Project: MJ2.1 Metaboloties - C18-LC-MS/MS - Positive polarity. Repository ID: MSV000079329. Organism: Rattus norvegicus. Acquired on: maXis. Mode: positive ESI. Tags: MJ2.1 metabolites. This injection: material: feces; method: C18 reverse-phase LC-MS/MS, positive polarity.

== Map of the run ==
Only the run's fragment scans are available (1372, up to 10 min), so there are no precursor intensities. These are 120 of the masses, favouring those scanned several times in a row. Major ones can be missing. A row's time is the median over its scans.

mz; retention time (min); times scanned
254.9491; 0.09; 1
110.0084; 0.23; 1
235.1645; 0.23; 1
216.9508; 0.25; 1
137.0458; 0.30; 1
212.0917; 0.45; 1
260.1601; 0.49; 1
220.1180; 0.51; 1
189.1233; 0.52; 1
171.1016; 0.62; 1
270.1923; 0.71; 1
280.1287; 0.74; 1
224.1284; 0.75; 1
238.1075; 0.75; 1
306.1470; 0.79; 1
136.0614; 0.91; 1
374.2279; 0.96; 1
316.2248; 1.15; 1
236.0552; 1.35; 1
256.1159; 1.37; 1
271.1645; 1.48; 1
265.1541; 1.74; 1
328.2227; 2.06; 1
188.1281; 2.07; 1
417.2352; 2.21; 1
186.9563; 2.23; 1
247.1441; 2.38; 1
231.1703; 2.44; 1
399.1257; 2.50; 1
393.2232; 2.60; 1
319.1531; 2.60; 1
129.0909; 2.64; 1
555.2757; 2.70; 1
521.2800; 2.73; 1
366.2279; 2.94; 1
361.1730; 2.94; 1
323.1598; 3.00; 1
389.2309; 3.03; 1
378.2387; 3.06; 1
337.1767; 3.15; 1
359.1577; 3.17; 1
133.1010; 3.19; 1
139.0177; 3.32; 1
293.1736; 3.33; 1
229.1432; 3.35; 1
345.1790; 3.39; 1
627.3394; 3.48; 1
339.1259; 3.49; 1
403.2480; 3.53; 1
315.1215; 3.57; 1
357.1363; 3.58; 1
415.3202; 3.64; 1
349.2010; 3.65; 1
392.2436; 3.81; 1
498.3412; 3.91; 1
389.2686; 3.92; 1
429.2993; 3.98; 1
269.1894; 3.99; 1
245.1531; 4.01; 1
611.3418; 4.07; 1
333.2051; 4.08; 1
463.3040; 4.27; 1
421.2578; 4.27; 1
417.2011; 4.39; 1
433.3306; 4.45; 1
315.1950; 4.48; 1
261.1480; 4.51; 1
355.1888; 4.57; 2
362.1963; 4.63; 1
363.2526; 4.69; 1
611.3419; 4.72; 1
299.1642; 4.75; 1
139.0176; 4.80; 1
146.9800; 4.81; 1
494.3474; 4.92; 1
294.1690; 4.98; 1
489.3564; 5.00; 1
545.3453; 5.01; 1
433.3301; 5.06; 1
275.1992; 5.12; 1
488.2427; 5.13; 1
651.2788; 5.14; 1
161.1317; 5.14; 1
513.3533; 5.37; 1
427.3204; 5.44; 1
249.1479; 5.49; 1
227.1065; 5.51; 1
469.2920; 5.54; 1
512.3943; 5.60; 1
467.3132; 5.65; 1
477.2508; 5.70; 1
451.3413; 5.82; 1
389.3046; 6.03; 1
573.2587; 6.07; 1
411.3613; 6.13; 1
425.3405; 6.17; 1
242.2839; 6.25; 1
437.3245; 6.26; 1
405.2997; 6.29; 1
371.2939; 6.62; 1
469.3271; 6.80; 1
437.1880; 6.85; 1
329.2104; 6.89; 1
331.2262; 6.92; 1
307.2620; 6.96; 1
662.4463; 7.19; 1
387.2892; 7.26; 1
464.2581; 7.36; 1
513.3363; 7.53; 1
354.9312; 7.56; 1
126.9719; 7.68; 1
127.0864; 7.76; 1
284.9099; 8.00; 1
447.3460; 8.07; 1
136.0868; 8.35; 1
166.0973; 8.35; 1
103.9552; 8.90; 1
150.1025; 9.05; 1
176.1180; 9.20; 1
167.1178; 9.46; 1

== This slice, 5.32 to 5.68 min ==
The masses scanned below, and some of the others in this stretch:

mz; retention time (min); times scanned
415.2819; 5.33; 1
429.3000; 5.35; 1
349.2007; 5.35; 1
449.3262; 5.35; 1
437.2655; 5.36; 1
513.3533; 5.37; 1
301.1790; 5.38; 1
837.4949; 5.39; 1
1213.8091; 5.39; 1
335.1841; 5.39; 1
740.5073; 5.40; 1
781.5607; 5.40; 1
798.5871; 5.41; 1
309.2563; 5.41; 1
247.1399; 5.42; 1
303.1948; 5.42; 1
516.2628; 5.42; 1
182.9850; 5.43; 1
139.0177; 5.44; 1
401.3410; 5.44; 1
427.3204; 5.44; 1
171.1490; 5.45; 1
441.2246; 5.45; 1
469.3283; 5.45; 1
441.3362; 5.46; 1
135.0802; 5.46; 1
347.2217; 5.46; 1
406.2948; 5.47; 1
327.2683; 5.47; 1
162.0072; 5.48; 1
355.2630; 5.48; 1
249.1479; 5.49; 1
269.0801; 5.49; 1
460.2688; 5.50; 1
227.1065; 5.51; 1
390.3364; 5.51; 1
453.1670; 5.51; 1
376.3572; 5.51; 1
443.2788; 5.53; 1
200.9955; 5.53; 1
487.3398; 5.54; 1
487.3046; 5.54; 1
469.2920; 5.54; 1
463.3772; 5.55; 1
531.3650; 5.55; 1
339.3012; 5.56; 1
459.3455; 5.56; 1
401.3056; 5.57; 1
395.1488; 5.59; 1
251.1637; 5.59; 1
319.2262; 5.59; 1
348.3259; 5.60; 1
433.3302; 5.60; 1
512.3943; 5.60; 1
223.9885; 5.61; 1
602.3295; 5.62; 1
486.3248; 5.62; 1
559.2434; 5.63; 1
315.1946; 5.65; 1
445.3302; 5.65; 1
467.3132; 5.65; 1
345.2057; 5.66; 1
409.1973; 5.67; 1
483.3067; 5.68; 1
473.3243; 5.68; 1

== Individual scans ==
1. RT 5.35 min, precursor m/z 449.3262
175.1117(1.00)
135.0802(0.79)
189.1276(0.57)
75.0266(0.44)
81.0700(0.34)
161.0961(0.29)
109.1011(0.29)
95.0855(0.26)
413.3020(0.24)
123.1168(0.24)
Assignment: Best ion formula, uncertain: C27H45O5+.
Peaks: 81.0700: C6H9+ | 95.0855: C7H11+ | 109.1011: C8H13+ | 123.1168: C9H15+ | 135.0802: C9H11O+ | 161.0961: C11H13O+ | 175.1117: C12H15O+ | 189.1276: C13H17O+

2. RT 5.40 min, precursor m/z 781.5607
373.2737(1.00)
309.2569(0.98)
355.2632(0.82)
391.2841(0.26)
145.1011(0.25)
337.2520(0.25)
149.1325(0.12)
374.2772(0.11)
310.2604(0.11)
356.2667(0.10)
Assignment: Ion formula C48H77O8+; adduct and structure open. Class: Steroids and steroid derivatives.
Peaks: 145.1011: C11H13+ | 149.1325: C11H17+ | 309.2569: C23H33+ | 337.2520: C24H33O+ | 355.2632: C24H35O2+ | 373.2737: C24H37O3+ | 391.2841: C24H39O4+

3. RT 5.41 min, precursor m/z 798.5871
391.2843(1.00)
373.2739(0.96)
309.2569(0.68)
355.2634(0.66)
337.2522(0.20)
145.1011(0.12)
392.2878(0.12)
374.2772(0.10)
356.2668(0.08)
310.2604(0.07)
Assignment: [2M+NH4]+ of C24H38O4; best candidate, uncertain: 12-Ketolithocholic acid, CC(CCC(=O)O)C1CCC2C3CCC4CC(O)CCC4(C)C3CC(=O)C12C. Class: Steroids and steroid derivatives. This ion alone may not settle the call.
Peaks: 145.1011: C11H13+ | 309.2569: C23H33+ | 337.2522: C24H33O+ | 355.2634: C24H35O2+ | 373.2739: C24H37O3+ | 391.2843: C24H39O4+

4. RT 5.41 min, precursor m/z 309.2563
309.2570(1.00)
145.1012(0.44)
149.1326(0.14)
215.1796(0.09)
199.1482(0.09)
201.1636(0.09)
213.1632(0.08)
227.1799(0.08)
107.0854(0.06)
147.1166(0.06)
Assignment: Best ion formula, uncertain: C23H33+. This ion alone may not settle the call.
Peaks: 107.0854: C8H11+ | 145.1012: C11H13+ | 147.1166: C11H15+ | 149.1326: C11H17+ | 199.1482: C15H19+ | 201.1636: C15H21+ | 213.1632: C16H21+ | 215.1796: C16H23+ | 227.1799: C17H23+ | 309.2570: C23H33+ precursor

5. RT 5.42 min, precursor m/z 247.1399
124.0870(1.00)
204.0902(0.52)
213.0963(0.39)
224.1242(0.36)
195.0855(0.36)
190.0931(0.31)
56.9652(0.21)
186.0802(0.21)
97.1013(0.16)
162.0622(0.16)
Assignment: By mass alone: 124.0870 C6H10N3+, 97.1013 C7H13+.

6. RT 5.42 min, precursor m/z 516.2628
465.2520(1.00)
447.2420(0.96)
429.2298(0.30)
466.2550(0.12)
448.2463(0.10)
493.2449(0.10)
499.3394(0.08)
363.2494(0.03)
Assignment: Formula candidates: C25H42NO8S+ 0.43.

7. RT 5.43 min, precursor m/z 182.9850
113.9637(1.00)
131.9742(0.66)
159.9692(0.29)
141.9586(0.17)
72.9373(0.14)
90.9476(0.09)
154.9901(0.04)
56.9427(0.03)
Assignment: Likely inorganic or metal-containing ion.

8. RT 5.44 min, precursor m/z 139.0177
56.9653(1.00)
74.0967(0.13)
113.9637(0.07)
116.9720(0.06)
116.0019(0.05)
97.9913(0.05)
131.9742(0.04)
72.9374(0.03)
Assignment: Likely inorganic or metal-containing ion.

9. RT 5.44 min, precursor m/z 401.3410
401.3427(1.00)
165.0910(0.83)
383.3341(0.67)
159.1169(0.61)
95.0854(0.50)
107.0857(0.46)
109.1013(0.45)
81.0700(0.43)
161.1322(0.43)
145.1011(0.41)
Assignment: [M+H-2H2O]+ of C27H48O4; probably 5beta-cholestane-3alpha,7alpha,12alpha,26-tetrol, CC(CO)CCCC(C)C1CCC2C3C(O)CC4CC(O)CCC4(C)C3CC(O)C12C or a near isomer.
Possible structures for C27H48O4 [M+H-2H2O]+ (probability): 5beta-cholestane-3alpha,7alpha,12alpha,26-tetrol, CC(CO)CCCC(C)C1CCC2C3C(O)CC4CC(O)CCC4(C)C3CC(O)C12C, p=12% | other, p=88%
Peaks: 81.0700: C6H9+ | 95.0854: C7H11+ | 107.0857: C8H11+ | 109.1013: C8H13+ | 145.1011: C11H13+ | 159.1169: C12H15+ | 161.1322: C12H17+ | 165.0910: C10H13O2+ | 401.3427: C27H45O2+ precursor

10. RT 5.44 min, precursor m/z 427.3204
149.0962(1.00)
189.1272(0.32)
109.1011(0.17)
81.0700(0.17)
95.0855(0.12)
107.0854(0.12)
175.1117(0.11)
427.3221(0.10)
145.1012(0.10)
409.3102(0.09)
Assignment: Ion formula C28H43O3+; adduct and structure open.
Peaks: 81.0700: C6H9+ | 95.0855: C7H11+ | 107.0854: C8H11+ | 109.1011: C8H13+ | 145.1012: C11H13+ | 149.0962: C10H13O+ | 175.1117: C12H15O+ | 189.1272: C13H17O+ | 409.3102: C28H41O2+ | 427.3221: C28H43O3+ precursor

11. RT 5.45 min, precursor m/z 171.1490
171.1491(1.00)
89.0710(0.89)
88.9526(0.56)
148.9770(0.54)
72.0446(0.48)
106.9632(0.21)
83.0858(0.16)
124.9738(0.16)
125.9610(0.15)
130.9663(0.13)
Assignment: Ion C9H19N2O+, likely [M+H]+ of C9H18N2O; structure open.

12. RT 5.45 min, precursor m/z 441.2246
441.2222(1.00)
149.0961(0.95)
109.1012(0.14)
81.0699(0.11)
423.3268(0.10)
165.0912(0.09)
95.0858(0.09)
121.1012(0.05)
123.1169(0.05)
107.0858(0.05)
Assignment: Ion C24H34NaO6+, likely [M+Na]+ of C24H34O6; structure open.
Peaks: 81.0699: C6H9+ | 95.0858: C7H11+ | 107.0858: C8H11+ | 109.1012: C8H13+ | 121.1012: C9H13+ | 123.1169: C9H15+ | 149.0961: C10H13O+ | 165.0912: C10H13O2+ | 441.2222: C24H34NaO6+ precursor

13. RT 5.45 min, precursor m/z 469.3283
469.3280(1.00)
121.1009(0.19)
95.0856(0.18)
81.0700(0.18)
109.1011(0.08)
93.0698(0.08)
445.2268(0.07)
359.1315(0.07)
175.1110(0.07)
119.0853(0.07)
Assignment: Best ion formula, uncertain: C28H46NaO4+.
Peaks: 81.0700: C6H9+ | 93.0698: C7H9+ | 95.0856: C7H11+ | 109.1011: C8H13+ | 119.0853: C9H11+ | 121.1009: C9H13+ | 175.1110: C12H15O+ | 469.3280: C28H46NaO4+ precursor

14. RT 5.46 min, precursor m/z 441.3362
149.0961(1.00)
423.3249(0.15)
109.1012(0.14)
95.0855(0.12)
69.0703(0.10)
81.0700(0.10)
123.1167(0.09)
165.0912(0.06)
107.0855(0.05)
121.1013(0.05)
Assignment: Ion formula C29H45O3+; adduct and structure open.
Peaks: 69.0703: C5H9+ | 81.0700: C6H9+ | 95.0855: C7H11+ | 107.0855: C8H11+ | 109.1012: C8H13+ | 121.1013: C9H13+ | 123.1167: C9H15+ | 149.0961: C10H13O+ | 165.0912: C10H13O2+ | 423.3249: C29H43O2+

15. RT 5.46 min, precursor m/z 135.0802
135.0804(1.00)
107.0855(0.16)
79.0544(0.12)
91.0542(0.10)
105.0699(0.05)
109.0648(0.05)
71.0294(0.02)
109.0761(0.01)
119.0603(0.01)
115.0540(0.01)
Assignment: Ion formula C9H11O+; adduct and structure open.
Peaks: 79.0544: C6H7+ | 91.0542: C7H7+ | 105.0699: C8H9+ | 107.0855: C8H11+ | 109.0648: C7H9O+ | 135.0804: C9H11O+ precursor

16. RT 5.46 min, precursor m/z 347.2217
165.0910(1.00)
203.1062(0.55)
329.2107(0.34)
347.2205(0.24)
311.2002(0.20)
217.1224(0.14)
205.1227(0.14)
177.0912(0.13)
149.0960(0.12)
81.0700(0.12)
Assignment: Ion C21H31O4+, likely [M+H]+ of C21H30O4; structure open.
Possible structures for C21H30O4 [M+H]+ (probability): Cc1c(C)c2c(c(C)c1O)C=CC(C)(CCCC(C)CCC(=O)O)O2 (in silico), p=13% | other, p=87%
Peaks: 81.0700: C6H9+ | 149.0960: C10H13O+ | 165.0910: C10H13O2+ | 177.0912: C11H13O2+ | 203.1062: C13H15O2+ | 205.1227: C13H17O2+ | 217.1224: C14H17O2+ | 311.2002: C21H27O2+ | 329.2107: C21H29O3+ | 347.2205: C21H31O4+ precursor

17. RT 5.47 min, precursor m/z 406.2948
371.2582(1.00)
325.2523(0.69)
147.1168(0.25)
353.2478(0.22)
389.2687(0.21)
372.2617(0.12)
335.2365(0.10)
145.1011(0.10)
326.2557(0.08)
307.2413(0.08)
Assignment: Ion formula C24H40NO4+; adduct and structure open.
Peaks: 145.1011: C11H13+ | 147.1168: C11H15+ | 307.2413: C23H31+ | 325.2523: C23H33O+ | 335.2365: C24H31O+ | 353.2478: C24H33O2+ | 371.2582: C24H35O3+ | 389.2687: C24H37O4+

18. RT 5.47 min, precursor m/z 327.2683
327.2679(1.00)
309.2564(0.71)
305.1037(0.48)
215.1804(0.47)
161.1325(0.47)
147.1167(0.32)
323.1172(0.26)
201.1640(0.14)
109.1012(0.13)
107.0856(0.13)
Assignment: Ion formula C23H35O+; adduct and structure open.
Possible structures (probability): C=C1C=CCC23CCC4C(CCC5CC(O)CCC54C)C2CCC13 as [M+H]+, p=17% | C#CC(C)C1CCC2C3CC=C4CC(O)CCC4(C)C3CCC12C as [M+H]+, p=9% | CC1CC(O)CC2CCC3=C4CCC5CCCCC5C4=CCC3C12 as [M+H]+, p=5% | C=C=CC(O)C1CCC2C3CCC4CC(O)CCC4(C)C3CCC12C as [M+H-H2O]+, p=4% | other, p=65%
Peaks: 107.0856: C8H11+ | 109.1012: C8H13+ | 147.1167: C11H15+ | 161.1325: C12H17+ | 201.1640: C15H21+ | 309.2564: C23H33+ | 327.2679: C23H35O+ precursor

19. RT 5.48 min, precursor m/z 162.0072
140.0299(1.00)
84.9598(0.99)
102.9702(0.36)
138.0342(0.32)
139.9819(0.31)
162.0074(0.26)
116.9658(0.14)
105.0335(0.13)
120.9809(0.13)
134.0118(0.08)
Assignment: Likely inorganic or metal-containing ion.

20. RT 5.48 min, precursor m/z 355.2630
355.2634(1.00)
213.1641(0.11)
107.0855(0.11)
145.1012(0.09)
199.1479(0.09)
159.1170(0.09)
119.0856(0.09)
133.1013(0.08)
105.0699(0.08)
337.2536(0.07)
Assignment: Comes out with scan 3, and together they fit one molecule, C24H38O4, as [2M+NH4]+ there and [M+H-2H2O]+ here. The ion is then C24H35O2+.
Peaks: 105.0699: C8H9+ | 107.0855: C8H11+ | 119.0856: C9H11+ | 133.1013: C10H13+ | 145.1012: C11H13+ | 159.1170: C12H15+ | 199.1479: C15H19+ | 213.1641: C16H21+ | 337.2536: C24H33O+ | 355.2634: C24H35O2+ precursor

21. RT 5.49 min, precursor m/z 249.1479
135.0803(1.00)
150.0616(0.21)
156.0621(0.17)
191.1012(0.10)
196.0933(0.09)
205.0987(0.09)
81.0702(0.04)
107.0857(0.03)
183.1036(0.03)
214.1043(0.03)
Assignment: Ion C15H21O3+, likely [M+H]+ of C15H20O3; structure open.
Possible structures for C15H20O3 [M+H]+ (probability): Cc1ccc2c(c1C)OC(C)(CCC(=O)O)CC2, p=43% | other, p=57%
Peaks: 135.0803: C9H11O+

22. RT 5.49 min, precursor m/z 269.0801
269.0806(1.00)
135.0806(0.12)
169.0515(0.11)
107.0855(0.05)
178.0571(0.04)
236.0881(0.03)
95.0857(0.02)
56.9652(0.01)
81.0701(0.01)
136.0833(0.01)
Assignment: Formula candidates: C11H14ClN4O2+ 0.08. By mass alone: 135.0806 C9H11O+, 107.0855 C8H11+, 95.0857 C7H11+, 81.0701 C6H9+.

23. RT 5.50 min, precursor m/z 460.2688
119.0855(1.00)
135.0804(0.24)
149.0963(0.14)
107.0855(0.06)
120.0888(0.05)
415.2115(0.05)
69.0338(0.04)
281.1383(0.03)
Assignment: Best ion formula, uncertain: C26H38NO6+. A better scan would help confirm this.
Peaks: 107.0855: C8H11+ | 119.0855: C9H11+ | 135.0804: C9H11O+ | 149.0963: C10H13O+ | 415.2115: C24H31O6+

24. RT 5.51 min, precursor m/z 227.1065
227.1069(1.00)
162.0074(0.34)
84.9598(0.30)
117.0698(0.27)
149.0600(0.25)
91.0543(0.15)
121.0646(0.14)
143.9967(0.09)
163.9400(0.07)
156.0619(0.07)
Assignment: Ion formula C15H15O2+; adduct and structure open.
Peaks: 91.0543: C7H7+ | 117.0698: C9H9+ | 121.0646: C8H9O+ | 149.0600: C9H9O2+ | 227.1069: C15H15O2+ precursor

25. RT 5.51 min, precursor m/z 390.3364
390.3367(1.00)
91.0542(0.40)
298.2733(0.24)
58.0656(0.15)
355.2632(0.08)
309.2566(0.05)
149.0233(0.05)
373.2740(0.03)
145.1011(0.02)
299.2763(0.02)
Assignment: Ion C25H44NO2+, likely [M]+ of C25H44NO2; structure open. Class: Benzene and substituted derivatives.
Possible structures for C25H44NO2 [M]+ (probability): C[N+](C)(CCCCCCCCCCCCCCCC(=O)O)Cc1ccccc1 (in silico), p=20% | COC(=O)CCCCCCCCCCCCCC[N+](C)(C)Cc1ccccc1 (in silico), p=3% | other, p=77%
Peaks: 58.0656: C3H8N+ | 91.0542: C7H7+ | 145.1011: C11H13+ | 298.2733: C18H36NO2+ | 309.2566: C23H33+ | 390.3367: C25H44NO2+ precursor

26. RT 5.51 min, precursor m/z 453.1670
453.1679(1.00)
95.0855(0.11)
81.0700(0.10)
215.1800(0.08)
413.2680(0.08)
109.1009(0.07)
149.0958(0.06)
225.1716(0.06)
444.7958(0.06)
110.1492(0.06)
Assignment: Best ion formula, uncertain: C24H30KO6+. A better scan would help confirm this.
Peaks: 81.0700: C6H9+ | 95.0855: C7H11+ | 109.1009: C8H13+ | 149.0958: C10H13O+ | 215.1800: C16H23+ | 453.1679: C24H30KO6+ precursor

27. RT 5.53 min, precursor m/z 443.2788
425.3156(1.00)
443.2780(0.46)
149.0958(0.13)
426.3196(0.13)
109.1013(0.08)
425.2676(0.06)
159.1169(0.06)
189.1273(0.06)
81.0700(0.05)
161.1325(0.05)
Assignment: Ion formula C27H39O5+; adduct and structure open. Much of the strong signal is not assigned to this ion.

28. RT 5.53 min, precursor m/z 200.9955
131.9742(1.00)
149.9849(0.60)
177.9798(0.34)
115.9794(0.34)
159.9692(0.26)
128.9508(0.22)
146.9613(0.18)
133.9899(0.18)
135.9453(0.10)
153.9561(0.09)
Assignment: Likely inorganic or metal-containing ion.

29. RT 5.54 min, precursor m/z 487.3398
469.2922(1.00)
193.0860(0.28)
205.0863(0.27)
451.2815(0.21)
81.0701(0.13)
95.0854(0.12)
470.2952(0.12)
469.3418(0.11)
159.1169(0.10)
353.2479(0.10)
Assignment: By mass alone: 159.1169 C12H15+, 95.0854 C7H11+, 81.0701 C6H9+.

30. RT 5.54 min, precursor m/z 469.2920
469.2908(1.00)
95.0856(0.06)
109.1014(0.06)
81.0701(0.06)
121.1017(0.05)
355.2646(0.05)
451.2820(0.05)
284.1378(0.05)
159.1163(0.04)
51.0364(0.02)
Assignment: Best ion formula, uncertain: C27H42NaO5+.
Peaks: 81.0701: C6H9+ | 95.0856: C7H11+ | 109.1014: C8H13+ | 121.1017: C9H13+ | 159.1163: C12H15+ | 284.1378: C16H21NaO3+• | 451.2820: C27H40NaO4+ | 469.2908: C27H42NaO5+ precursor

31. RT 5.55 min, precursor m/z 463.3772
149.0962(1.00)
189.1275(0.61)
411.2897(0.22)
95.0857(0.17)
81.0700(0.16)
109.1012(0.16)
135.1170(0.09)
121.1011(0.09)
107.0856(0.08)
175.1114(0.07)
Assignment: Ion C29H51O4+, likely [M+H]+ of C29H50O4; structure open.
Peaks: 81.0700: C6H9+ | 95.0857: C7H11+ | 107.0856: C8H11+ | 109.1012: C8H13+ | 121.1011: C9H13+ | 135.1170: C10H15+ | 149.0962: C10H13O+ | 175.1114: C12H15O+ | 189.1275: C13H17O+

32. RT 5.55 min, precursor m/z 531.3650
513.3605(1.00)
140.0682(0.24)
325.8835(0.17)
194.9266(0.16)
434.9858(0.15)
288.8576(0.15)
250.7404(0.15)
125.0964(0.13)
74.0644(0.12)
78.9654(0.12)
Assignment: Best ion formula, uncertain: C30H52NaO6+.

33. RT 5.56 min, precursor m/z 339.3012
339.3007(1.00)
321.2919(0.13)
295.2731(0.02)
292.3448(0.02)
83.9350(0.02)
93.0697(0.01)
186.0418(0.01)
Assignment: Losses from the precursor: H2O to 321.2919. By mass alone: 93.0697 C7H9+.

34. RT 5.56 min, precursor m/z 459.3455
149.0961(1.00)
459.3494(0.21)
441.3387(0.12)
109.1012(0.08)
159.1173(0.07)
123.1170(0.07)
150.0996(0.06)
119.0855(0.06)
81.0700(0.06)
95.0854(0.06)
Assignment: Best ion formula, uncertain: C29H47O4+.
Peaks: 81.0700: C6H9+ | 95.0854: C7H11+ | 109.1012: C8H13+ | 119.0855: C9H11+ | 123.1170: C9H15+ | 149.0961: C10H13O+ | 159.1173: C12H15+ | 459.3494: C29H47O4+ precursor

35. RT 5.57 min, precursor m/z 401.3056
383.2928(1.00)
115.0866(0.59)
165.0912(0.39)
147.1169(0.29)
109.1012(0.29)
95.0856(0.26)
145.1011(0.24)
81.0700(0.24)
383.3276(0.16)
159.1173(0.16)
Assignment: By mass alone: 165.0912 C10H13O2+, 159.1173 C12H15+, 147.1169 C11H15+, 145.1011 C11H13+, 115.0866 C5H11N2O+, 109.1012 C8H13+, 95.0856 C7H11+, 81.0700 C6H9+.

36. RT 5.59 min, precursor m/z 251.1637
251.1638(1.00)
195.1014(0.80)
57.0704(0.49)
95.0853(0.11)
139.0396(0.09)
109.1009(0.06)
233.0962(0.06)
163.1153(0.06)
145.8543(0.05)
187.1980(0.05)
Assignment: [M+H]+ of C15H22O3; best candidate, uncertain: 3,5-Di-Tert-Butyl-4-Hydroxybenzoic Acid, CC(C)(C)c1cc(C(=O)O)cc(C(C)(C)C)c1O.
Possible structures for C15H22O3 [M+H]+ (probability): 3,5-Di-Tert-Butyl-4-Hydroxybenzoic Acid, CC(C)(C)c1cc(C(=O)O)cc(C(C)(C)C)c1O, p=69% | other, p=31%
Peaks: 57.0704: C4H9+ | 95.0853: C7H11+ | 109.1009: C8H13+ | 139.0396: C7H7O3+ | 195.1014: C11H15O3+ | 251.1638: C15H23O3+ precursor

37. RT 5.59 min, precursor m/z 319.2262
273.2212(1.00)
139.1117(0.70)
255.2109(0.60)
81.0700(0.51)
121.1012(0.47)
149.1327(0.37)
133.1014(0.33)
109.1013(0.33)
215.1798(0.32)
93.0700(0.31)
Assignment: Ion formula C20H31O3+; adduct and structure open. Class: Prenol lipids.
Peaks: 81.0700: C6H9+ | 93.0700: C7H9+ | 109.1013: C8H13+ | 121.1012: C9H13+ | 133.1014: C10H13+ | 139.1117: C9H15O+ | 149.1327: C11H17+ | 215.1798: C16H23+ | 255.2109: C19H27+ | 273.2212: C19H29O+

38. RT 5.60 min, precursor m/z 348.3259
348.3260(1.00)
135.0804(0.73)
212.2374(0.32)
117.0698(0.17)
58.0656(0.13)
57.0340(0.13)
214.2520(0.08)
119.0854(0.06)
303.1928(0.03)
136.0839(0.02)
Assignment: Ion formula C23H42NO+; adduct and structure open. Class: Benzene and substituted derivatives.
Peaks: 57.0340: C3H5O+ | 58.0656: C3H8N+ | 117.0698: C9H9+ | 119.0854: C9H11+ | 135.0804: C9H11O+ | 212.2374: C14H30N+ | 214.2520: C14H32N+ | 348.3260: C23H42NO+ precursor

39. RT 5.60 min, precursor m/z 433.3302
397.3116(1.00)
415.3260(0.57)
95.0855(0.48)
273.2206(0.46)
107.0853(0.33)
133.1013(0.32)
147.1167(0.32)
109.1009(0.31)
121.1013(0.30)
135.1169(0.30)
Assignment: Ion formula C27H45O4+; adduct and structure open. Class: Steroids and steroid derivatives.
Possible structures (probability): 3beta,4beta-dihydroxycholest-5-en-26-oate, CC(CCCC(C)C1CCC2C3CC=C4C(O)C(O)CCC4(C)C3CCC12C)C(=O)O as [M+H]+, p=5% | trihydroxycholestanoic acid, CC(CCCC(C)C1CCC2C3C(O)CC4CC(O)CCC4(C)C3CC(O)C12C)C(=O)O as [M+H-H2O]+, p=4% | CC(CCCC(C)C1CC(O)C2C3C(O)CC4CC(O)CCC4(C)C3CCC12C)C(=O)O as [M+H-H2O]+, p=3% | CC(CCCC(C)C1C(O)CC2C3C(O)CC4CC(O)CCC4(C)C3CCC21C)C(=O)O as [M+H-H2O]+, p=3% | other, p=85%
Peaks: 95.0855: C7H11+ | 107.0853: C8H11+ | 109.1009: C8H13+ | 121.1013: C9H13+ | 133.1013: C10H13+ | 135.1169: C10H15+ | 147.1167: C11H15+ | 273.2206: C19H29O+ | 397.3116: C27H41O2+

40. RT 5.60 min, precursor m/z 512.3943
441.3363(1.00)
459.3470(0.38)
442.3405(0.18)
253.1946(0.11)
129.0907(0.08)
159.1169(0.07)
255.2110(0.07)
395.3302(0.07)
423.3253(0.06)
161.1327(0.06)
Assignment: Level 3: related to the [M+NH4]+ ion of trihydroxycholestanoic acid, CC(CCCC(C)C1CCC2C3C(O)CC4CC(O)CCC4(C)C3CC(O)C12C)C(=O)O, with +C2H4O (+44.0262 Da). So [M+NH4]+ of C29H50O6. The formula is firmer than the structure.
Peaks: 159.1169: C12H15+ | 161.1327: C12H17+ | 253.1946: C19H25+ | 255.2110: C19H27+ | 423.3253: C29H43O2+ | 441.3363: C29H45O3+ | 459.3470: C29H47O4+

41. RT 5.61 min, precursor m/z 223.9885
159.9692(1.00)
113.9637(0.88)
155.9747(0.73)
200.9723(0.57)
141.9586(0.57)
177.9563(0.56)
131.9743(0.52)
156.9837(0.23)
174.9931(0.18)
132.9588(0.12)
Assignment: Likely inorganic or metal-containing ion.

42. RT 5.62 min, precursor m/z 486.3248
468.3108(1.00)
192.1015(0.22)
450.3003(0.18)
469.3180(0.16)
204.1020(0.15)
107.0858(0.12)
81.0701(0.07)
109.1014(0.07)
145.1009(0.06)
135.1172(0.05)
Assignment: By mass alone: 145.1009 C11H13+, 135.1172 C10H15+, 109.1014 C8H13+, 107.0858 C8H11+, 81.0701 C6H9+.

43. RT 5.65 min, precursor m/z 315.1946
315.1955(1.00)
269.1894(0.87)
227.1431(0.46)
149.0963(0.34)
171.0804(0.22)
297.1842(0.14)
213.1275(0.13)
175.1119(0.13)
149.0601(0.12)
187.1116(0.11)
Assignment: Ion C20H27O3+, likely [M+H]+ of C20H26O3; structure open.
Peaks: 149.0601: C9H9O2+ | 149.0963: C10H13O+ | 171.0804: C12H11O+ | 175.1119: C12H15O+ | 187.1116: C13H15O+ | 213.1275: C15H17O+ | 227.1431: C16H19O+ | 269.1894: C19H25O+ | 297.1842: C20H25O2+ | 315.1955: C20H27O3+ precursor

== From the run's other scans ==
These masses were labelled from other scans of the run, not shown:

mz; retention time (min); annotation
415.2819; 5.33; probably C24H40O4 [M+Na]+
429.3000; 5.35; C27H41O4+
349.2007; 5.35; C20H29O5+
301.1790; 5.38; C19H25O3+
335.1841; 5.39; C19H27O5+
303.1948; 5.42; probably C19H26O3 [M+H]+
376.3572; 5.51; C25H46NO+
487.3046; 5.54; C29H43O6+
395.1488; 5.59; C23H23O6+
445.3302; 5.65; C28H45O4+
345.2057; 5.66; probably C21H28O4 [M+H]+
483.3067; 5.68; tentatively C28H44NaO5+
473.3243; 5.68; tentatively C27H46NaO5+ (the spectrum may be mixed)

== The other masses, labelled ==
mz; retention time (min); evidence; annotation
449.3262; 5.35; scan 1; tentatively C27H45O5+
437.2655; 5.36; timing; probably [M+2Na-H]+ of the molecule that gives 415.2819 (C24H40O4)
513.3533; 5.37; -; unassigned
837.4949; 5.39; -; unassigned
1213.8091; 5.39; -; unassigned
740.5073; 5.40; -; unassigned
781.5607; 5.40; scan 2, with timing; probably [2M+H]+ of the molecule that gives 798.5871 (tentatively 12-Ketolithocholic acid)
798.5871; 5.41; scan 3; tentatively 12-Ketolithocholic acid, C24H38O4 [2M+NH4]+
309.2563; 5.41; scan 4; tentatively C23H33+
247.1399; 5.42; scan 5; unassigned
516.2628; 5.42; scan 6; unassigned
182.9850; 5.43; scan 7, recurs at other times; probably an inorganic or metal-containing ion (perhaps background, or a peak's tail)
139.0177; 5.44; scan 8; probably an inorganic or metal-containing ion
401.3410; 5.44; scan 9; likely 5beta-cholestane-3alpha,7alpha,12alpha,26-tetrol or an isomer, C27H48O4 [M+H-2H2O]+
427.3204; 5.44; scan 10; C28H43O3+
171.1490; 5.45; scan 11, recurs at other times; probably C9H18N2O [M+H]+ (perhaps background, or a peak's tail)
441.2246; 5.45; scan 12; probably C24H34O6 [M+Na]+
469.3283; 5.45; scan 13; tentatively C28H46NaO4+
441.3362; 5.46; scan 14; C29H45O3+
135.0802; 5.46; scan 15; C9H11O+
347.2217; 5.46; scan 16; probably C21H30O4 [M+H]+
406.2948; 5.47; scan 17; C24H40NO4+
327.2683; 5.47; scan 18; C23H35O+
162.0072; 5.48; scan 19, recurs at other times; probably an inorganic or metal-containing ion (perhaps background, or a peak's tail)
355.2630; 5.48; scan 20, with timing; probably [M+H-2H2O]+ of the molecule that gives 798.5871 (tentatively 12-Ketolithocholic acid)
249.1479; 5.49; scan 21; probably C15H20O3 [M+H]+
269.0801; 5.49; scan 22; unassigned
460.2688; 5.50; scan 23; tentatively C26H38NO6+
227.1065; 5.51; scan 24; C15H15O2+
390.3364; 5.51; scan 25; probably C25H44NO2 [M]+
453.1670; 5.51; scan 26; tentatively C24H30KO6+
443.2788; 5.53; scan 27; probably C27H39O5+ (the spectrum may be mixed)
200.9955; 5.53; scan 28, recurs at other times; probably an inorganic or metal-containing ion (perhaps background, or a peak's tail)
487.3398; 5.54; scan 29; unassigned
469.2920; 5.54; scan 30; tentatively C27H42NaO5+
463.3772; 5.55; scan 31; probably C29H50O4 [M+H]+
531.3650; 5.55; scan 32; tentatively C30H52NaO6+
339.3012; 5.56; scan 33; unassigned
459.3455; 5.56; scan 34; tentatively C29H47O4+
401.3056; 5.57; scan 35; unassigned
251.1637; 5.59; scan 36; tentatively 3,5-Di-Tert-Butyl-4-Hydroxybenzoic Acid, C15H22O3 [M+H]+, usually a lab contaminant
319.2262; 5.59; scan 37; C20H31O3+
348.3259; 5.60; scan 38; C23H42NO+
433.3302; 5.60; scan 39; C27H45O4+
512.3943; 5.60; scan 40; probably C29H50O6 [M+NH4]+
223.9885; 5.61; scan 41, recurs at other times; probably an inorganic or metal-containing ion (perhaps background, or a peak's tail)
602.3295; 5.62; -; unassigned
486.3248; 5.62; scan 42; unassigned
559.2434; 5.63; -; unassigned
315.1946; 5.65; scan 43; probably C20H26O3 [M+H]+
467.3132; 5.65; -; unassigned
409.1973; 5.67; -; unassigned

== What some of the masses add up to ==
- At 5.33 min, 2 masses probably come from one molecule, C24H40O4: 415.2819 [M+Na]+ and 437.2655 [M+2Na-H]+.
- At 5.41 min, 3 masses probably come from one molecule, tentatively 12-Ketolithocholic acid (C24H38O4): 798.5871 [2M+NH4]+, 355.2630 [M+H-2H2O]+ and 781.5607 [2M+H]+.